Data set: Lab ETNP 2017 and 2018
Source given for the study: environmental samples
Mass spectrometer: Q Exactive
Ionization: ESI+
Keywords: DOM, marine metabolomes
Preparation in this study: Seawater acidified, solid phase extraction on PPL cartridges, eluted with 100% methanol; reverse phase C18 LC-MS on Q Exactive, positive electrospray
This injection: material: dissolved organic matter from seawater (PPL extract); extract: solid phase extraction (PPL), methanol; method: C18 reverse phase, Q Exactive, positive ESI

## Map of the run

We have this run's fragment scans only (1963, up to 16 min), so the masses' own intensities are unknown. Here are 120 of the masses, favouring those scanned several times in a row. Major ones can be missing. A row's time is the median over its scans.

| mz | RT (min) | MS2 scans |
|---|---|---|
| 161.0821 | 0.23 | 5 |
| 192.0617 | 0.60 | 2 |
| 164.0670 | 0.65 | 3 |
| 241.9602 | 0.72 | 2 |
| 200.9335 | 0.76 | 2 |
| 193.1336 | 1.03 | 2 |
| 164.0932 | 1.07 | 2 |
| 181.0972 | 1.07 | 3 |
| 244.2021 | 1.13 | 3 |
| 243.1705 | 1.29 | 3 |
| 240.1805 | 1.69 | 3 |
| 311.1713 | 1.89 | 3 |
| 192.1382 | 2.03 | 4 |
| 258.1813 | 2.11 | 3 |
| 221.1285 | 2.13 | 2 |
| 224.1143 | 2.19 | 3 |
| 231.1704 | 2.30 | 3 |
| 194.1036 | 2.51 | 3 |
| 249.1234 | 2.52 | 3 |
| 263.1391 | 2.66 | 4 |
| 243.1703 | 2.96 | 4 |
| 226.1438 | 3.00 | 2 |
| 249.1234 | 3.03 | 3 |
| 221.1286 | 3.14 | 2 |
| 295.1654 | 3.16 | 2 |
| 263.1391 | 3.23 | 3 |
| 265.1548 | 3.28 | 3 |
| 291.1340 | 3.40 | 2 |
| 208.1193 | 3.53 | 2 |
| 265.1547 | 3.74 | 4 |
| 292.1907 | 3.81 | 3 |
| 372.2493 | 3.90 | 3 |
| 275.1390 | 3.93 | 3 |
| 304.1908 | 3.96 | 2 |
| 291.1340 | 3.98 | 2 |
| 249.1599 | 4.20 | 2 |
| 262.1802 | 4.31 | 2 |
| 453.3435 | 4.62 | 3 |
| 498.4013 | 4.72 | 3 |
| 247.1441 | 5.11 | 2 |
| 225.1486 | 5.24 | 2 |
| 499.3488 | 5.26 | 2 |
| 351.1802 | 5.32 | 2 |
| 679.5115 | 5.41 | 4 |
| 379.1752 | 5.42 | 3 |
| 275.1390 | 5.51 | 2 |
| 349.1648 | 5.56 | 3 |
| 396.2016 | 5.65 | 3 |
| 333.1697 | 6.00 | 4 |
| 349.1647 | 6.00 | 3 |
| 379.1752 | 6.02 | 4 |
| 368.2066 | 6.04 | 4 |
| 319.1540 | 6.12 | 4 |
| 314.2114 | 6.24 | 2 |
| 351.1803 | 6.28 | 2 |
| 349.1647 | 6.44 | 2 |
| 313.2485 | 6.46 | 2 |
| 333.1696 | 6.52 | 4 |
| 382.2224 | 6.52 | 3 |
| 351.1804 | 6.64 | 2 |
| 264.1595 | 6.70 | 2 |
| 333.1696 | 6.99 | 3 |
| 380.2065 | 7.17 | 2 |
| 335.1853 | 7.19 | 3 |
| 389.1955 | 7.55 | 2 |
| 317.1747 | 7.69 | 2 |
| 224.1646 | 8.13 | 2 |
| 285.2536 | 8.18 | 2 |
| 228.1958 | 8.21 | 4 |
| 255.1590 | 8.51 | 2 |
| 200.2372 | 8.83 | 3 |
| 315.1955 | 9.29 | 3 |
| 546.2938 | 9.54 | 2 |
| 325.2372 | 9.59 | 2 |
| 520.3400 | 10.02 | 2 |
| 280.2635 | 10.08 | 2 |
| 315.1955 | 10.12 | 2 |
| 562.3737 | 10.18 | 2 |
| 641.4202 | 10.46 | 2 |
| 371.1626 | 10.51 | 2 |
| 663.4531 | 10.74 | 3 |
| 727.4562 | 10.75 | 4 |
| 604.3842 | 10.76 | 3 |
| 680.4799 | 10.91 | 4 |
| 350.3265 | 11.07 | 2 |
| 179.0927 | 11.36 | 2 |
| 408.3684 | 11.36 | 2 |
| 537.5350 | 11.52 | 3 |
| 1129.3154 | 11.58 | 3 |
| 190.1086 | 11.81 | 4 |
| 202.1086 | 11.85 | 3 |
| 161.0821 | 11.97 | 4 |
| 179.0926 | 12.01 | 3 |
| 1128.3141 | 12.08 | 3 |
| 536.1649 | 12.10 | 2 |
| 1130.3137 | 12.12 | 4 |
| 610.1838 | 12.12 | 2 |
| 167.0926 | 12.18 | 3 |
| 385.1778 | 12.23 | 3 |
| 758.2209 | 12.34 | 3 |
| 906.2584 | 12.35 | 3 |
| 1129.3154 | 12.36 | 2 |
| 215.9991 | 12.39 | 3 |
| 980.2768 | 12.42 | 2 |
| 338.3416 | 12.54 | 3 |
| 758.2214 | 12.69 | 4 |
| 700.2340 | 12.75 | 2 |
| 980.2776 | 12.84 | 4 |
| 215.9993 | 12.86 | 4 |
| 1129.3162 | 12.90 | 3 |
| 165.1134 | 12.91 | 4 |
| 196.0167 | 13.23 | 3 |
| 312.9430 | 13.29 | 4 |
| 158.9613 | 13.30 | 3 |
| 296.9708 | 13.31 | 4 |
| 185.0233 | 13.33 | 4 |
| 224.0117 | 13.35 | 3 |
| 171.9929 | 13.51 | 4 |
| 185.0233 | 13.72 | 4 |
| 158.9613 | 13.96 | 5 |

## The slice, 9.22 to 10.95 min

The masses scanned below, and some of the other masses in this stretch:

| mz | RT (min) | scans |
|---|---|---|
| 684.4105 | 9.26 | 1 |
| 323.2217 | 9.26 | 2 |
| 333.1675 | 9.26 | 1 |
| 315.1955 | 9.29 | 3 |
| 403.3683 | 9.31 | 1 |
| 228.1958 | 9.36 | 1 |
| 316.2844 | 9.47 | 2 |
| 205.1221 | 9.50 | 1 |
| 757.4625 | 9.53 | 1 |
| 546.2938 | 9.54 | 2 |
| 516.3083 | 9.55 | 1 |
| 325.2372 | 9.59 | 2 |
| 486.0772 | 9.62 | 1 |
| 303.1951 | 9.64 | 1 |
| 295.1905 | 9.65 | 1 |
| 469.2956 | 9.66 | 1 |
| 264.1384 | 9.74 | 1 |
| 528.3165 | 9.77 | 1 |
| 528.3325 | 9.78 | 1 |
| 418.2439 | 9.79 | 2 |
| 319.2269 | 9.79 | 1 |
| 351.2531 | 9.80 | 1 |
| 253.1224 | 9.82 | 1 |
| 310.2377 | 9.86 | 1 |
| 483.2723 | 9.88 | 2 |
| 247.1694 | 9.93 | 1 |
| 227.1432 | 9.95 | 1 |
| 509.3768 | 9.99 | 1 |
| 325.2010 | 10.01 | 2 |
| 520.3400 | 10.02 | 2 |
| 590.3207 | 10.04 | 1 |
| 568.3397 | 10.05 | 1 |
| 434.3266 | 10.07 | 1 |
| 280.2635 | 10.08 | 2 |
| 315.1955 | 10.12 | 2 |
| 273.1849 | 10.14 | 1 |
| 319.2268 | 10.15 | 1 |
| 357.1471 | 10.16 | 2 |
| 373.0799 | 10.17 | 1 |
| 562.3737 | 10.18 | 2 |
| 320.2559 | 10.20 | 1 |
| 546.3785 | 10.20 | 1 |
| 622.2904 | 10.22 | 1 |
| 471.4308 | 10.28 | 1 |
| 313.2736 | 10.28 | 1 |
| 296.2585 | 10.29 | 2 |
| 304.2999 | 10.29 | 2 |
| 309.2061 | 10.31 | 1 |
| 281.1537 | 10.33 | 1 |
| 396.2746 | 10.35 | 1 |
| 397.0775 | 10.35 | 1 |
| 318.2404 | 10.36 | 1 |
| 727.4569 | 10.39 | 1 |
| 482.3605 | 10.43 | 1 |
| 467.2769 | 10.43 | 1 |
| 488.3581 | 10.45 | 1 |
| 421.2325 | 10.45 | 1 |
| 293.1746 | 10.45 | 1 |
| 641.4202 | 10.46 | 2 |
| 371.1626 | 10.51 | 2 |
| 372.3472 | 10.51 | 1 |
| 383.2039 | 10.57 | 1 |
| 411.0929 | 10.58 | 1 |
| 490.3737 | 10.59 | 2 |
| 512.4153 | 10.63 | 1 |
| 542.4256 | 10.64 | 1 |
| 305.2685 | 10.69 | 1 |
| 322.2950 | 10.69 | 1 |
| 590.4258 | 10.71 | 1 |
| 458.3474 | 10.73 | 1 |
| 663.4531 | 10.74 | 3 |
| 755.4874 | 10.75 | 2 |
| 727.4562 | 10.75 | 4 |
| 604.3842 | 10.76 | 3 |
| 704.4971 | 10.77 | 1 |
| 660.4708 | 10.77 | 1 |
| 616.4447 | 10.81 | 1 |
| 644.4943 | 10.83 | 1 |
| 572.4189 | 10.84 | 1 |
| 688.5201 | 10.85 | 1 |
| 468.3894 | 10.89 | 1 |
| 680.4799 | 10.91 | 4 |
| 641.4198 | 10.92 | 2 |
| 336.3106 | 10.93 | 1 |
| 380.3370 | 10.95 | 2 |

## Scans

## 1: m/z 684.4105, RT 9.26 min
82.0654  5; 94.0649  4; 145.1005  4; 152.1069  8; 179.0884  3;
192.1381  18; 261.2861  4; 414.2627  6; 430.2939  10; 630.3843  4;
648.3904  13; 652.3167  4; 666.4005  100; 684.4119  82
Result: Neutral losses: H2O to 666.4005, 2 H2O to 648.3904. Ranked ion formulas (unconfirmed): C39H58NO9+ 0.89. Top candidate: [M+H]+ of C39H57NO9. Under C39H58NO9+: peaks explained: 666.4005 C39H56NO8+, 648.3904 C39H54NO7+, 192.1381 C12H18NO+, 152.1069 C9H14NO+, 145.1005 C11H13+, 94.0649 C6H8N+, 82.0654 C5H8N+. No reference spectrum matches.

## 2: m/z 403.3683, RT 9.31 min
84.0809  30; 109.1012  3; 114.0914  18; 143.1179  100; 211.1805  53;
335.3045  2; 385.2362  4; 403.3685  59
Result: Likely formula C26H46N2O ([M+H]+, ion C26H47N2O+).
Peak assignments: 403.3685 = precursor; 211.1805 = C12H23N2O+; 143.1179 = C7H15N2O+; 114.0914 = C6H12NO+; 84.0809 = C5H10N+

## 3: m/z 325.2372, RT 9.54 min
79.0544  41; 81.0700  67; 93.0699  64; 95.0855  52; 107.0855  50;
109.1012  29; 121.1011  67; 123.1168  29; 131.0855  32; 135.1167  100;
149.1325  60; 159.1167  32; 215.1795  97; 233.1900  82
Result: Likely the lipid MG 16:3 (C19H32O4, [M+H]+).
Peak assignments: 233.1900 = C16H25O+ (loss of C3H8O3); 215.1795 = C16H23+; 159.1167 = C12H15+; 149.1325 = C11H17+; 135.1167 = C10H15+; 131.0855 = C10H11+; 123.1168 = C9H15+; 121.1011 = C9H13+; 109.1012 = C8H13+; 107.0855 = C8H11+; 95.0855 = C7H11+; 93.0699 = C7H9+; 81.0700 = C6H9+; 79.0544 = C6H7+

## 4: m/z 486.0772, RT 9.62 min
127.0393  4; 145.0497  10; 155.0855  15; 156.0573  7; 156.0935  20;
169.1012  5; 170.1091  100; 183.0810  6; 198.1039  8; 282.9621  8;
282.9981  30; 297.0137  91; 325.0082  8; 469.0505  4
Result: Neutral losses: C8H13NO5 to 282.9981. Small ions: 169.1012 C13H13+, 155.0855 C12H11+, 145.0497 C6H9O4+. Ranked ion formulas (unconfirmed): C17H22NNaO12P+ 0.09. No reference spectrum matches.

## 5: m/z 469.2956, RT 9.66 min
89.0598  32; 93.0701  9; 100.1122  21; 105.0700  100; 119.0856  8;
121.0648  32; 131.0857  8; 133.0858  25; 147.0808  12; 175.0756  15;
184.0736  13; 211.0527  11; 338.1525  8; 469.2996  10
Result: Small ions: 133.0858 C6H13O3+, 131.0857 C10H11+, 121.0648 C8H9O+, 119.0856 C9H11+, 105.0700 C8H9+, 100.1122 C6H14N+, 93.0701 C7H9+, 89.0598 C4H9O2+. Often a marker: 133.0858 (polyethylene glycol unit), 89.0598 (polyethylene glycol unit); isomers are possible. No confident formula. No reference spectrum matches.

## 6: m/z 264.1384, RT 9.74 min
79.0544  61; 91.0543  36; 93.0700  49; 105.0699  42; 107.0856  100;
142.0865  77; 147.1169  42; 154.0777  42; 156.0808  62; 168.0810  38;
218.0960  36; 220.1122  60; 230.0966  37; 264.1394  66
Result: Neutral losses: C2H6O to 218.0960. Small ions: 156.0808 C11H10N+, 142.0865 C7H12NO2+, 105.0699 C8H9+, 93.0700 C7H9+, 91.0543 C7H7+, 79.0544 C6H7+. Often a marker: 91.0543 (benzyl or tropylium); isomers are possible. No confident formula. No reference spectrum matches.

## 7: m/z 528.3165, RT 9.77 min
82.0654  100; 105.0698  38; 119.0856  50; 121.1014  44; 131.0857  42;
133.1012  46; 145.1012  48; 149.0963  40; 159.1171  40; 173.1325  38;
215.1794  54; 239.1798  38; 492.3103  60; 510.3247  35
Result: Likely formula C27H45NO9 ([M+H]+, ion C27H46NO9+). This scan alone may not settle the call.
Peak assignments: 239.1798 = C18H23+; 215.1794 = C16H23+; 173.1325 = C13H17+; 159.1171 = C12H15+; 149.0963 = C10H13O+; 145.1012 = C11H13+; 133.1012 = C10H13+; 131.0857 = C10H11+; 121.1014 = C9H13+; 119.0856 = C9H11+; 105.0698 = C8H9+; 82.0654 = C5H8N+

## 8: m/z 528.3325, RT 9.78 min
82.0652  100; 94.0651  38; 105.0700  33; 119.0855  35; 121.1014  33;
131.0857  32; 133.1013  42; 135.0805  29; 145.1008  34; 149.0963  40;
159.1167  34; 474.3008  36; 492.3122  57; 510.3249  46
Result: Tentative composition C31H46NO6+.
Peak assignments: 492.3122 = C31H42NO4+ (loss of 2 H2O); 474.3008 = C31H40NO3+ (loss of 3 H2O); 159.1167 = C12H15+; 149.0963 = C10H13O+; 145.1008 = C11H13+; 135.0805 = C9H11O+; 133.1013 = C10H13+; 131.0857 = C10H11+; 121.1014 = C9H13+; 119.0855 = C9H11+; 105.0700 = C8H9+; 94.0651 = C6H8N+; 82.0652 = C5H8N+

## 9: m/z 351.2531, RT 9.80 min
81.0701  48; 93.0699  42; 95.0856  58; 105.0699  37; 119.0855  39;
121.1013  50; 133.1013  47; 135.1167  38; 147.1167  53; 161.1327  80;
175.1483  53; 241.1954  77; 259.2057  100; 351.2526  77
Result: Likely the lipid MG 18:4 (C21H34O4, [M+H]+).
Peak assignments: 351.2526 = precursor; 259.2057 = C18H27O+ (loss of C3H8O3); 241.1954 = C18H25+; 175.1483 = C13H19+; 161.1327 = C12H17+; 147.1167 = C11H15+; 135.1167 = C10H15+; 133.1013 = C10H13+; 121.1013 = C9H13+; 119.0855 = C9H11+; 105.0699 = C8H9+; 95.0856 = C7H11+; 93.0699 = C7H9+; 81.0701 = C6H9+

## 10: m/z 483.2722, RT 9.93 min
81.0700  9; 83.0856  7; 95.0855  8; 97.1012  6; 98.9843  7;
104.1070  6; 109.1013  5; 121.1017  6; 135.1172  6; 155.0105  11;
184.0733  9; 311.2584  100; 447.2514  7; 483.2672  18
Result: Likely formula C22H43O9P ([M+H]+, ion C22H44O9P+).
Peak assignments: 483.2672 = precursor; 447.2514 = C22H40O7P+ (loss of 2 H2O); 311.2584 = C19H35O3+; 155.0105 = C3H8O5P+; 135.1172 = C10H15+; 121.1017 = C9H13+; 109.1013 = C8H13+; 98.9843 = H4O4P+; 97.1012 = C7H13+; 95.0855 = C7H11+; 83.0856 = C6H11+; 81.0700 = C6H9+

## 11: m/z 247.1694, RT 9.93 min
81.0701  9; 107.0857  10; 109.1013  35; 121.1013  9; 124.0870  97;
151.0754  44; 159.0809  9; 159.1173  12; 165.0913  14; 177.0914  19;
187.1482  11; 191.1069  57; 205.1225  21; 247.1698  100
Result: The ion is C16H23O2+.
Peak assignments: 247.1698 = precursor; 205.1225 = C13H17O2+ (loss of C3H6); 191.1069 = C12H15O2+ (loss of C4H8); 187.1482 = C14H19+ (loss of C2H4O2); 177.0914 = C11H13O2+ (loss of C5H10); 165.0913 = C10H13O2+ (loss of C6H10); 159.1173 = C12H15+ (loss of C4H8O2); 159.0809 = C11H11O+ (loss of C5H12O); 151.0754 = C9H11O2+ (loss of C7H12); 121.1013 = C9H13+; 109.1013 = C8H13+; 107.0857 = C8H11+; 81.0701 = C6H9+

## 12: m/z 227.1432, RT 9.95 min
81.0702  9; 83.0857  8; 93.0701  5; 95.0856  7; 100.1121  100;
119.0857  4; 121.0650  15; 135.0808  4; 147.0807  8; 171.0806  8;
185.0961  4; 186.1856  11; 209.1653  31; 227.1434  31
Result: The ion is C16H19O+. This scan alone may not settle the call. Much of the strong signal is not assigned to this ion.

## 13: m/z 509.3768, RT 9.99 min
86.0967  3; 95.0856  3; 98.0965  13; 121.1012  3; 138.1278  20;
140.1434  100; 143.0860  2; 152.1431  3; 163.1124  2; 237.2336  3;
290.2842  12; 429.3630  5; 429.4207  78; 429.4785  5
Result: Neutral losses: SO3 to 429.4207. Ranked ion formulas (unconfirmed): C29H53N2O3S+ 0.57. Top candidate: [M+H]+ of C29H52N2O3S. Under C29H53N2O3S+: assigned product ions: 429.4207 C29H53N2+, 290.2842 C20H36N+, 140.1434 C9H18N+, 138.1278 C9H16N+, 98.0965 C6H12N+. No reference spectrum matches.

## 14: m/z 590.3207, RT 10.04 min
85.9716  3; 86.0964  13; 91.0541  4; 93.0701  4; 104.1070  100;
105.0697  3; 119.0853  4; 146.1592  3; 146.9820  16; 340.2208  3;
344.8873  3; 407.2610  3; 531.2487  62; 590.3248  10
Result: Tentatively the lipid LPC 22:6 (C30H50NO7P, [M+Na]+).
Peak assignments: 590.3248 = precursor; 531.2487 = C27H41NaO7P+ (loss of C3H9N); 146.9820 = C2H5NaO4P+; 104.1070 = C5H14NO+; 91.0541 = C7H7+; 86.0964 = C5H12N+

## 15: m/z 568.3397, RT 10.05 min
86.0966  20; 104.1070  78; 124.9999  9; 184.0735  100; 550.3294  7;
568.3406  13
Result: Appears at about the same time as scan 14, and the two masses fit one molecule, C30H50NO7P, as [M+Na]+ there and [M+H]+ here. [M+H]+ of LPC 22:6, C30H50NO7P (rule-based lipid annotation).
Peak assignments: 568.3406 = precursor; 550.3294 = C30H49NO6P+ (loss of H2O); 184.0735 = C5H15NO4P+; 124.9999 = C2H6O4P+; 104.1070 = C5H14NO+; 86.0966 = C5H12N+

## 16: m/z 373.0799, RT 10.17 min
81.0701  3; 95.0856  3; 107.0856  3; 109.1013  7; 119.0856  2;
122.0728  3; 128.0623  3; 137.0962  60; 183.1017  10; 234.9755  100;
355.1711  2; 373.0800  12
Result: Small ions: 137.0962 C9H13O+, 109.1013 C8H13+. Ranked ion formulas (unconfirmed): C15H18ClN2O7+ 0.40; C20H22BrO2+ 0.30. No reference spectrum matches.

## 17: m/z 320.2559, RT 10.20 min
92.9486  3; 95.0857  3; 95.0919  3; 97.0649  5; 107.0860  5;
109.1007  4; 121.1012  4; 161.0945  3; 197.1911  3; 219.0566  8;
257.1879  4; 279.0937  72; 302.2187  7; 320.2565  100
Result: Tentative composition C18H35NNaO2+. Another ion of the same compound would help confirm this.

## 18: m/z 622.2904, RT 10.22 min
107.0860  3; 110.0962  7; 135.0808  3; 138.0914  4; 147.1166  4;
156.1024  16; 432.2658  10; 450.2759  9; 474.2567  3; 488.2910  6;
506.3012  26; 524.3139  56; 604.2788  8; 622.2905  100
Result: Neutral losses: H3PO4 to 524.3139. Small ions: 156.1024 C8H14NO2+, 147.1166 C11H15+, 138.0914 C8H12NO+, 135.0808 C9H11O+, 110.0962 C7H12N+, 107.0860 C8H11+. Ranked ion formulas (unconfirmed): C33H46NNaO7P+ 0.29. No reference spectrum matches.

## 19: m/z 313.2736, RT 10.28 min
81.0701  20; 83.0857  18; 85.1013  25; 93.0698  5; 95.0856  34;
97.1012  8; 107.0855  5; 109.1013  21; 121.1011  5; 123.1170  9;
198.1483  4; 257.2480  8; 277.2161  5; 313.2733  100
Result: Tentatively the lipid MG 16:0 (C19H38O4, [M+H-H2O]+).
Peak assignments: 313.2733 = precursor; 257.2480 = C16H33O2+ (loss of C3H4O); 123.1170 = C9H15+; 121.1011 = C9H13+; 109.1013 = C8H13+; 107.0855 = C8H11+; 97.1012 = C7H13+; 95.0856 = C7H11+; 93.0698 = C7H9+; 85.1013 = C6H13+; 83.0857 = C6H11+; 81.0701 = C6H9+

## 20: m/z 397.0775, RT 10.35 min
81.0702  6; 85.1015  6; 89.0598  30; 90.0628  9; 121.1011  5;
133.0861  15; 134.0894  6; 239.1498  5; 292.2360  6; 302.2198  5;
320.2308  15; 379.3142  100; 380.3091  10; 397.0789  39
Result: Small ions: 133.0861 C6H13O3+, 89.0598 C4H9O2+, 85.1015 C6H13+, 81.0702 C6H9+. Often a marker: 133.0861 (polyethylene glycol unit), 89.0598 (polyethylene glycol unit); isomers are possible. No confident formula. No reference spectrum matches.

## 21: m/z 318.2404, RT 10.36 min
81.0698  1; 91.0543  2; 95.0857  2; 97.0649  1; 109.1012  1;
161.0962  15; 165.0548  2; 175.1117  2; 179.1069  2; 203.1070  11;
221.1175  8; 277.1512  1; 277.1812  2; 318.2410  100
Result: The ion is C18H33NNaO2+. Another ion of the same compound would help confirm this.

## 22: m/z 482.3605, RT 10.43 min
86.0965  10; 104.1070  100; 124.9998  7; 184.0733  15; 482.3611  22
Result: Likely the lipid LPC O-16:0 (C24H52NO6P, [M+H]+).
Peak assignments: 482.3611 = precursor; 184.0733 = C5H15NO4P+; 124.9998 = C2H6O4P+; 104.1070 = C5H14NO+; 86.0965 = C5H12N+

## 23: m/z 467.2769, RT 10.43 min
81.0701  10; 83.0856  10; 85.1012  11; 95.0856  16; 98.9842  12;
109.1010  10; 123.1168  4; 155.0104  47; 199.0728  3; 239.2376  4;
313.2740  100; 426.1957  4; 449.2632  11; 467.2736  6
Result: Tentative composition C22H44O8P+.
Peak assignments: 467.2736 = precursor; 313.2740 = C19H37O3+; 239.2376 = C16H31O+; 155.0104 = C3H8O5P+; 123.1168 = C9H15+; 109.1010 = C8H13+; 98.9842 = H4O4P+; 95.0856 = C7H11+; 85.1012 = C6H13+; 83.0856 = C6H11+; 81.0701 = C6H9+

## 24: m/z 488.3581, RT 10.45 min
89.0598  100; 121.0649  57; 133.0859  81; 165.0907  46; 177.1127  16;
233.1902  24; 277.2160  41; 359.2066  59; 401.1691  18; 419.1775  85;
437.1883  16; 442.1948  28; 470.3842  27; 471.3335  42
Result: Likely CC(C)(C)CC(C)(C)c1ccc(OCCOCCOCCOCCOCCOCCO)cc1 (C26H46O7, [M+NH4]+).
Peak assignments: 359.2066 = C18H31O7+; 233.1902 = C16H25O+; 165.0907 = C10H13O2+; 121.0649 = C8H9O+
Structure candidates for C26H46O7 [M+NH4]+, most likely first: CC(C)(C)CC(C)(C)c1ccc(OCCOCCOCCOCCOCCOCCO)cc1, p=0.72; other, p=0.28

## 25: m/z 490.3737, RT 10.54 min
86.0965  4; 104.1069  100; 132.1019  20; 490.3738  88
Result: [M+H]+ of C26H51NO7; probably LDGCC 16:0, CCCCCCCCCCCCCCCC(=O)OCC(O)COC(OCC[N+](C)(C)C)C(=O)[O-] or a near isomer.
Peak assignments: 490.3738 = precursor; 132.1019 = C6H14NO2+; 104.1069 = C5H14NO+

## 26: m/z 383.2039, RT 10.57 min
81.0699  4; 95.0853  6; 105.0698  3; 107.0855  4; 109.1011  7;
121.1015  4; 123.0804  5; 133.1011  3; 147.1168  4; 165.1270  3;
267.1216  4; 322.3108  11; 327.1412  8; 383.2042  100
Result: Tentative composition C18H32NaO7+. This scan alone may not settle the call.
Peak assignments: 383.2042 = precursor; 327.1412 = C14H24NaO7+ (loss of C4H8); 165.1270 = C11H17O+; 147.1168 = C11H15+; 133.1011 = C10H13+; 123.0804 = C8H11O+; 121.1015 = C9H13+; 109.1011 = C8H13+; 107.0855 = C8H11+; 105.0698 = C8H9+; 95.0853 = C7H11+; 81.0699 = C6H9+

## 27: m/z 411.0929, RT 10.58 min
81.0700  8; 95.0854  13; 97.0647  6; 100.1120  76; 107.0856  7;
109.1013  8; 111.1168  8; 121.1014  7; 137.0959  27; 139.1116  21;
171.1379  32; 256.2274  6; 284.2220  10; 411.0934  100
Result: Small ions: 171.1379 C10H19O2+, 139.1116 C9H15O+, 137.0959 C9H13O+, 121.1014 C9H13+, 111.1168 C8H15+, 109.1013 C8H13+, 107.0856 C8H11+, 100.1120 C6H14N+, 97.0647 C6H9O+, 95.0854 C7H11+, 81.0700 C6H9+. Ranked ion formulas (unconfirmed): C22H20ClN2O2S+ 0.26. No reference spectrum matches.

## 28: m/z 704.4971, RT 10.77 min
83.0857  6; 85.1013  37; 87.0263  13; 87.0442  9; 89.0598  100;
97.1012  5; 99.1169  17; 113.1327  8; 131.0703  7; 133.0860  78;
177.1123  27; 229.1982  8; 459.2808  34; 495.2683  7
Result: Small ions: 133.0860 C6H13O3+, 131.0703 C6H11O3+, 113.1327 C8H17+, 99.1169 C7H15+, 97.1012 C7H13+, 89.0598 C4H9O2+, 87.0442 C4H7O2+, 85.1013 C6H13+, 83.0857 C6H11+. Often a marker: 133.0860 (polyethylene glycol unit), 89.0598 (polyethylene glycol unit); isomers are possible. No confident formula. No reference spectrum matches.

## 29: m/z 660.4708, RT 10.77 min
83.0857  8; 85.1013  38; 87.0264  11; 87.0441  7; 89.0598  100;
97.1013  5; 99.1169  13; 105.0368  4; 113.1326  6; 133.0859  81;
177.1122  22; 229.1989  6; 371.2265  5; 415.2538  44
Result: Small ions: 133.0859 C6H13O3+, 113.1326 C8H17+, 99.1169 C7H15+, 97.1013 C7H13+, 89.0598 C4H9O2+, 87.0441 C4H7O2+, 85.1013 C6H13+, 83.0857 C6H11+. Often a marker: 133.0859 (polyethylene glycol unit), 89.0598 (polyethylene glycol unit); isomers are possible. No confident formula. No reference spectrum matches. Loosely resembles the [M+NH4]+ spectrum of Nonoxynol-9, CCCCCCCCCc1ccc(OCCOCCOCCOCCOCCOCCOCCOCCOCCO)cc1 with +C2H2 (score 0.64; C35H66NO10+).

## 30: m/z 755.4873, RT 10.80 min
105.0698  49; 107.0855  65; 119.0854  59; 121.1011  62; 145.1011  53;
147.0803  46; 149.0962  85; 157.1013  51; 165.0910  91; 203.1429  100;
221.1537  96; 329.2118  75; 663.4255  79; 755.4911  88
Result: Ranked ion formulas (unconfirmed): C48H67O7+ 0.64; C41H72O10P+ 0.16. Top candidate: [M+H]+ of C48H66O7. Under C48H67O7+: fragments: 663.4255 C41H59O7+, 329.2118 C21H29O3+, 221.1537 C14H21O2+, 203.1429 C14H19O+, 165.0910 C10H13O2+, 157.1013 C12H13+, 149.0962 C10H13O+, 147.0803 C10H11O+, 145.1011 C11H13+, 121.1011 C9H13+, 119.0854 C9H11+, 107.0855 C8H11+, 105.0698 C8H9+. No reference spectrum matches.

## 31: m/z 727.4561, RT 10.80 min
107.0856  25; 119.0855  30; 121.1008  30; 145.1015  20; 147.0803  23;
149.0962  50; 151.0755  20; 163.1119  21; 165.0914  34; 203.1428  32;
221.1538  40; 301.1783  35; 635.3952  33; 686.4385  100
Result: Small ions: 165.0914 C10H13O2+, 163.1119 C11H15O+, 151.0755 C9H11O2+, 149.0962 C10H13O+, 145.1015 C11H13+, 121.1008 C9H13+, 119.0855 C9H11+, 107.0856 C8H11+. No confident formula. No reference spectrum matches.

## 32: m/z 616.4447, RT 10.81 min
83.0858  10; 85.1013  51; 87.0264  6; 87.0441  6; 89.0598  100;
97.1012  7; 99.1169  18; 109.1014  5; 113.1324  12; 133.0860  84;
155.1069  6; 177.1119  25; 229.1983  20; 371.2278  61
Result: Small ions: 155.1069 C9H15O2+, 133.0860 C6H13O3+, 113.1324 C8H17+, 109.1014 C8H13+, 99.1169 C7H15+, 97.1012 C7H13+, 89.0598 C4H9O2+, 87.0441 C4H7O2+, 85.1013 C6H13+, 83.0858 C6H11+. Often a marker: 133.0860 (polyethylene glycol unit), 89.0598 (polyethylene glycol unit); isomers are possible. No confident formula. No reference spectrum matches. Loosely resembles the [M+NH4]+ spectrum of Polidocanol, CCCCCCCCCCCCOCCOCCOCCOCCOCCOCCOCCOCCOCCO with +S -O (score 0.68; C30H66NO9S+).

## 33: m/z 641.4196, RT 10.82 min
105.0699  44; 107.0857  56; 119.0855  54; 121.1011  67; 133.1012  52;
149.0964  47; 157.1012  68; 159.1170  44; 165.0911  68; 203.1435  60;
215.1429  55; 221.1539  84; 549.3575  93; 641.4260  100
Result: Ranked ion formulas (unconfirmed): C42H57O5+ 0.81. Top candidate: [M+H]+ of C42H56O5. Under C42H57O5+: assigned ions: 549.3575 C35H49O5+, 221.1539 C14H21O2+, 215.1429 C15H19O+, 203.1435 C14H19O+, 165.0911 C10H13O2+, 159.1170 C12H15+, 157.1012 C12H13+, 149.0964 C10H13O+, 133.1012 C10H13+, 121.1011 C9H13+, 119.0855 C9H11+, 107.0857 C8H11+, 105.0699 C8H9+. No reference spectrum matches. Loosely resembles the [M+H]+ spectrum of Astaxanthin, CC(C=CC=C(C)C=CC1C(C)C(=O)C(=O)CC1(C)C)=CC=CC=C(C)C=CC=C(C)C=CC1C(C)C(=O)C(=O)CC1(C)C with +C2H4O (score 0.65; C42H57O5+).

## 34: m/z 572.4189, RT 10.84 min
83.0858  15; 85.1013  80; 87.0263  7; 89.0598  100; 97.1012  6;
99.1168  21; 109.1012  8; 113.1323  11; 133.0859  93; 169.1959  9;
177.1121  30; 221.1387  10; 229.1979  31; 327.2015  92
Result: Small ions: 133.0859 C6H13O3+, 113.1323 C8H17+, 109.1012 C8H13+, 99.1168 C7H15+, 97.1012 C7H13+, 89.0598 C4H9O2+, 85.1013 C6H13+, 83.0858 C6H11+. Often a marker: 133.0859 (polyethylene glycol unit), 89.0598 (polyethylene glycol unit); isomers are possible. No confident formula. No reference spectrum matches.

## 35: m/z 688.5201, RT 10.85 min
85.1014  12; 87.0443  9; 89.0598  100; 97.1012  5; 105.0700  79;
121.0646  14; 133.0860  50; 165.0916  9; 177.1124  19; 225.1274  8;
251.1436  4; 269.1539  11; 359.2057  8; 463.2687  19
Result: Likely formula C34H70O12 ([M+NH4]+, ion C34H74NO12+).
Peak assignments: 359.2057 = C18H31O7+; 269.1539 = C18H21O2+; 251.1436 = C18H19O+; 225.1274 = C16H17O+; 177.1124 = C8H17O4+; 165.0916 = C10H13O2+; 133.0860 = C6H13O3+; 121.0646 = C8H9O+; 105.0700 = C8H9+; 97.1012 = C7H13+; 89.0598 = C4H9O2+; 87.0443 = C4H7O2+; 85.1014 = C6H13+
Structure candidates for C34H70O12 [M+NH4]+, most likely first: CCCCCCCCCCCCOCCOCCOCCOCCOCCOCCOCCOCCOCCOCCOCCO, p=0.17; other, p=0.83

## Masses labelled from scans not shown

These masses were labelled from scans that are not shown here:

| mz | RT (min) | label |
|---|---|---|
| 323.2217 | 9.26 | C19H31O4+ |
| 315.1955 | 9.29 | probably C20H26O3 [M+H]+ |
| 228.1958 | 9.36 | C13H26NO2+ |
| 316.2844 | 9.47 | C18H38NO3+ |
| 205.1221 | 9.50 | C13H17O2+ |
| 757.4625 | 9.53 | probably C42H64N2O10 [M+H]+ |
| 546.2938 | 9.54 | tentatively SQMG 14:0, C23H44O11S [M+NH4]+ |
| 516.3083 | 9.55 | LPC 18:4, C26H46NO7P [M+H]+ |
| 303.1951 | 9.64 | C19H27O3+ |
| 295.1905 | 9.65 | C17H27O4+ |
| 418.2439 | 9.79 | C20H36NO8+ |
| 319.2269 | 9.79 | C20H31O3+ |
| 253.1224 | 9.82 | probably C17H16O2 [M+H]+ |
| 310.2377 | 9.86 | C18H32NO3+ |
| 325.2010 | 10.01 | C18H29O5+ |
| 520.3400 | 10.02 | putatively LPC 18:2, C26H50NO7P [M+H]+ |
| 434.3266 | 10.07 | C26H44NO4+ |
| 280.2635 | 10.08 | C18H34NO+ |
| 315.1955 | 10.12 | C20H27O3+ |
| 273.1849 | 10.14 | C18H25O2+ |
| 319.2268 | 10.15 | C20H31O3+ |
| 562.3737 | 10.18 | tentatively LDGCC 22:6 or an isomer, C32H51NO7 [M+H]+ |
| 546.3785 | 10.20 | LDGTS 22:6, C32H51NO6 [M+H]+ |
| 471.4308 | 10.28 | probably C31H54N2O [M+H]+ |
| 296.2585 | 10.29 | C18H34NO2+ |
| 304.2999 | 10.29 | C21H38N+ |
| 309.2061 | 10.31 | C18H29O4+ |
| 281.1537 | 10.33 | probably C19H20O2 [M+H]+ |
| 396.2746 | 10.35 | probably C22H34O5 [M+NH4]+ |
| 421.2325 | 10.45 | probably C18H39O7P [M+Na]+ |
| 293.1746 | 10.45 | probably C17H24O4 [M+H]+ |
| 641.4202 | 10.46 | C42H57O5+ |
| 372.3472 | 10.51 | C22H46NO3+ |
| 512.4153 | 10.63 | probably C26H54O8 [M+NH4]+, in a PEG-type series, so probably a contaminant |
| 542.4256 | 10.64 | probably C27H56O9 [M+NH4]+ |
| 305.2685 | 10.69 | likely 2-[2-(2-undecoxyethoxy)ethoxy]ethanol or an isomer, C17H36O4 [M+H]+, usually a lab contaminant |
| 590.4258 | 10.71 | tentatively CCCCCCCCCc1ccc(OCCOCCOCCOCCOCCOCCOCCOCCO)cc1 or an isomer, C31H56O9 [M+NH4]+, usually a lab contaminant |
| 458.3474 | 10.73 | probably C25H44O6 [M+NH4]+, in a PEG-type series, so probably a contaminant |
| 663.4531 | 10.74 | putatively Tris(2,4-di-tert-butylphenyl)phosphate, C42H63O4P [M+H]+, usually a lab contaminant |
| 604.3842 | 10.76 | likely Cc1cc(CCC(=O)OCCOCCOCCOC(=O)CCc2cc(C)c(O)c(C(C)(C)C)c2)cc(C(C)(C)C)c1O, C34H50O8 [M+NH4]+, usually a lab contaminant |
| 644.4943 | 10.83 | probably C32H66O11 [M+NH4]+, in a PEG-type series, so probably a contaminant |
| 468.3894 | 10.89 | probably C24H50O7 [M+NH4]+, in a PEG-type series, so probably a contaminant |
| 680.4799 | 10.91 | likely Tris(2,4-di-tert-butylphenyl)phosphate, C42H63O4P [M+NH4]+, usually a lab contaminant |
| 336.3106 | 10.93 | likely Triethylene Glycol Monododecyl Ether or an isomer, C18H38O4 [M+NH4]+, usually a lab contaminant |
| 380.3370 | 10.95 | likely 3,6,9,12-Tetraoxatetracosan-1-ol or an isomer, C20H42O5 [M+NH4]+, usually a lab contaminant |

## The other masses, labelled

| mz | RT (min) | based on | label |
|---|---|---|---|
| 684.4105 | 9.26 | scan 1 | not assigned |
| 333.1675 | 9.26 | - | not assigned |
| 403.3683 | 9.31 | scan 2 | probably C26H46N2O [M+H]+ |
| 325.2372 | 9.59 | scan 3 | likely MG 16:3, C19H32O4 [M+H]+ |
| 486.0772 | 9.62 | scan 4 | not assigned |
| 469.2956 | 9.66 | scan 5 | not assigned |
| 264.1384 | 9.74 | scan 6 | not assigned |
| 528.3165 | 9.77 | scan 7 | probably C27H45NO9 [M+H]+ |
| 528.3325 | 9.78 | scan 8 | tentatively C31H46NO6+ |
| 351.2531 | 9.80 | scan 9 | likely MG 18:4, C21H34O4 [M+H]+ |
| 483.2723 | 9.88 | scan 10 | probably C22H43O9P [M+H]+ |
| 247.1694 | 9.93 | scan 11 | C16H23O2+ |
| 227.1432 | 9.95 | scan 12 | probably C16H19O+ (the spectrum may be mixed) |
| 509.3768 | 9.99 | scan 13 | not assigned |
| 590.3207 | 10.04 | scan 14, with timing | probably [M+Na]+ of the molecule that gives 568.3397 (LPC 22:6) |
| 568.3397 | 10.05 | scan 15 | LPC 22:6, C30H50NO7P [M+H]+ |
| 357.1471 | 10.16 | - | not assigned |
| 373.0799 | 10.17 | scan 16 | not assigned |
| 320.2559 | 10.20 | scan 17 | tentatively C18H35NNaO2+ |
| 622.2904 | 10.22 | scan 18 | not assigned |
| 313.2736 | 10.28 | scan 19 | tentatively MG 16:0, C19H38O4 [M+H-H2O]+ |
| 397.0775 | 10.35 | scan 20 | not assigned |
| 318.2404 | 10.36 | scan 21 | probably C18H33NNaO2+ |
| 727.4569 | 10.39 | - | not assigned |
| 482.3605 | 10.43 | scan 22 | likely LPC O-16:0, C24H52NO6P [M+H]+ |
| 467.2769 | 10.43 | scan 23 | tentatively C22H44O8P+ |
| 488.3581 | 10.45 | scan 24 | likely CC(C)(C)CC(C)(C)c1ccc(OCCOCCOCCOCCOCCOCCO)cc1, C26H46O7 [M+NH4]+, usually a lab contaminant |
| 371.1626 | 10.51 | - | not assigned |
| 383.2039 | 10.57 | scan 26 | tentatively C18H32NaO7+ |
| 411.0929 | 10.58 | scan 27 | not assigned |
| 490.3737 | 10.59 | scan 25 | likely LDGCC 16:0 or an isomer, C26H51NO7 [M+H]+ |
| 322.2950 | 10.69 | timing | probably [M+NH4]+ of the molecule that gives 305.2685 (likely 2-[2-(2-undecoxyethoxy)ethoxy]ethanol or an isomer), usually a lab contaminant |
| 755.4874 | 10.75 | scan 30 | not assigned |
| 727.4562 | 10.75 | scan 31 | not assigned |
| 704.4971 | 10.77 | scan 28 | not assigned |
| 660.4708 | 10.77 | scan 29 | not assigned |
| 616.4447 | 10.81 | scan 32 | not assigned |
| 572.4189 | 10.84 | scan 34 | not assigned |
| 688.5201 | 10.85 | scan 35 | probably C34H70O12 [M+NH4]+, in a PEG-type series, so probably a contaminant |
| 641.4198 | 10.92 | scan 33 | not assigned |

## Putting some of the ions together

- At 10.05 min, 2 masses probably come from one molecule, LPC 22:6 (C30H50NO7P): 568.3397 [M+H]+ and 590.3207 [M+Na]+.
- At 10.69 min, 2 masses probably come from one molecule, likely 2-[2-(2-undecoxyethoxy)ethoxy]ethanol or an isomer (C17H36O4), usually a lab contaminant: 305.2685 [M+H]+ and 322.2950 [M+NH4]+.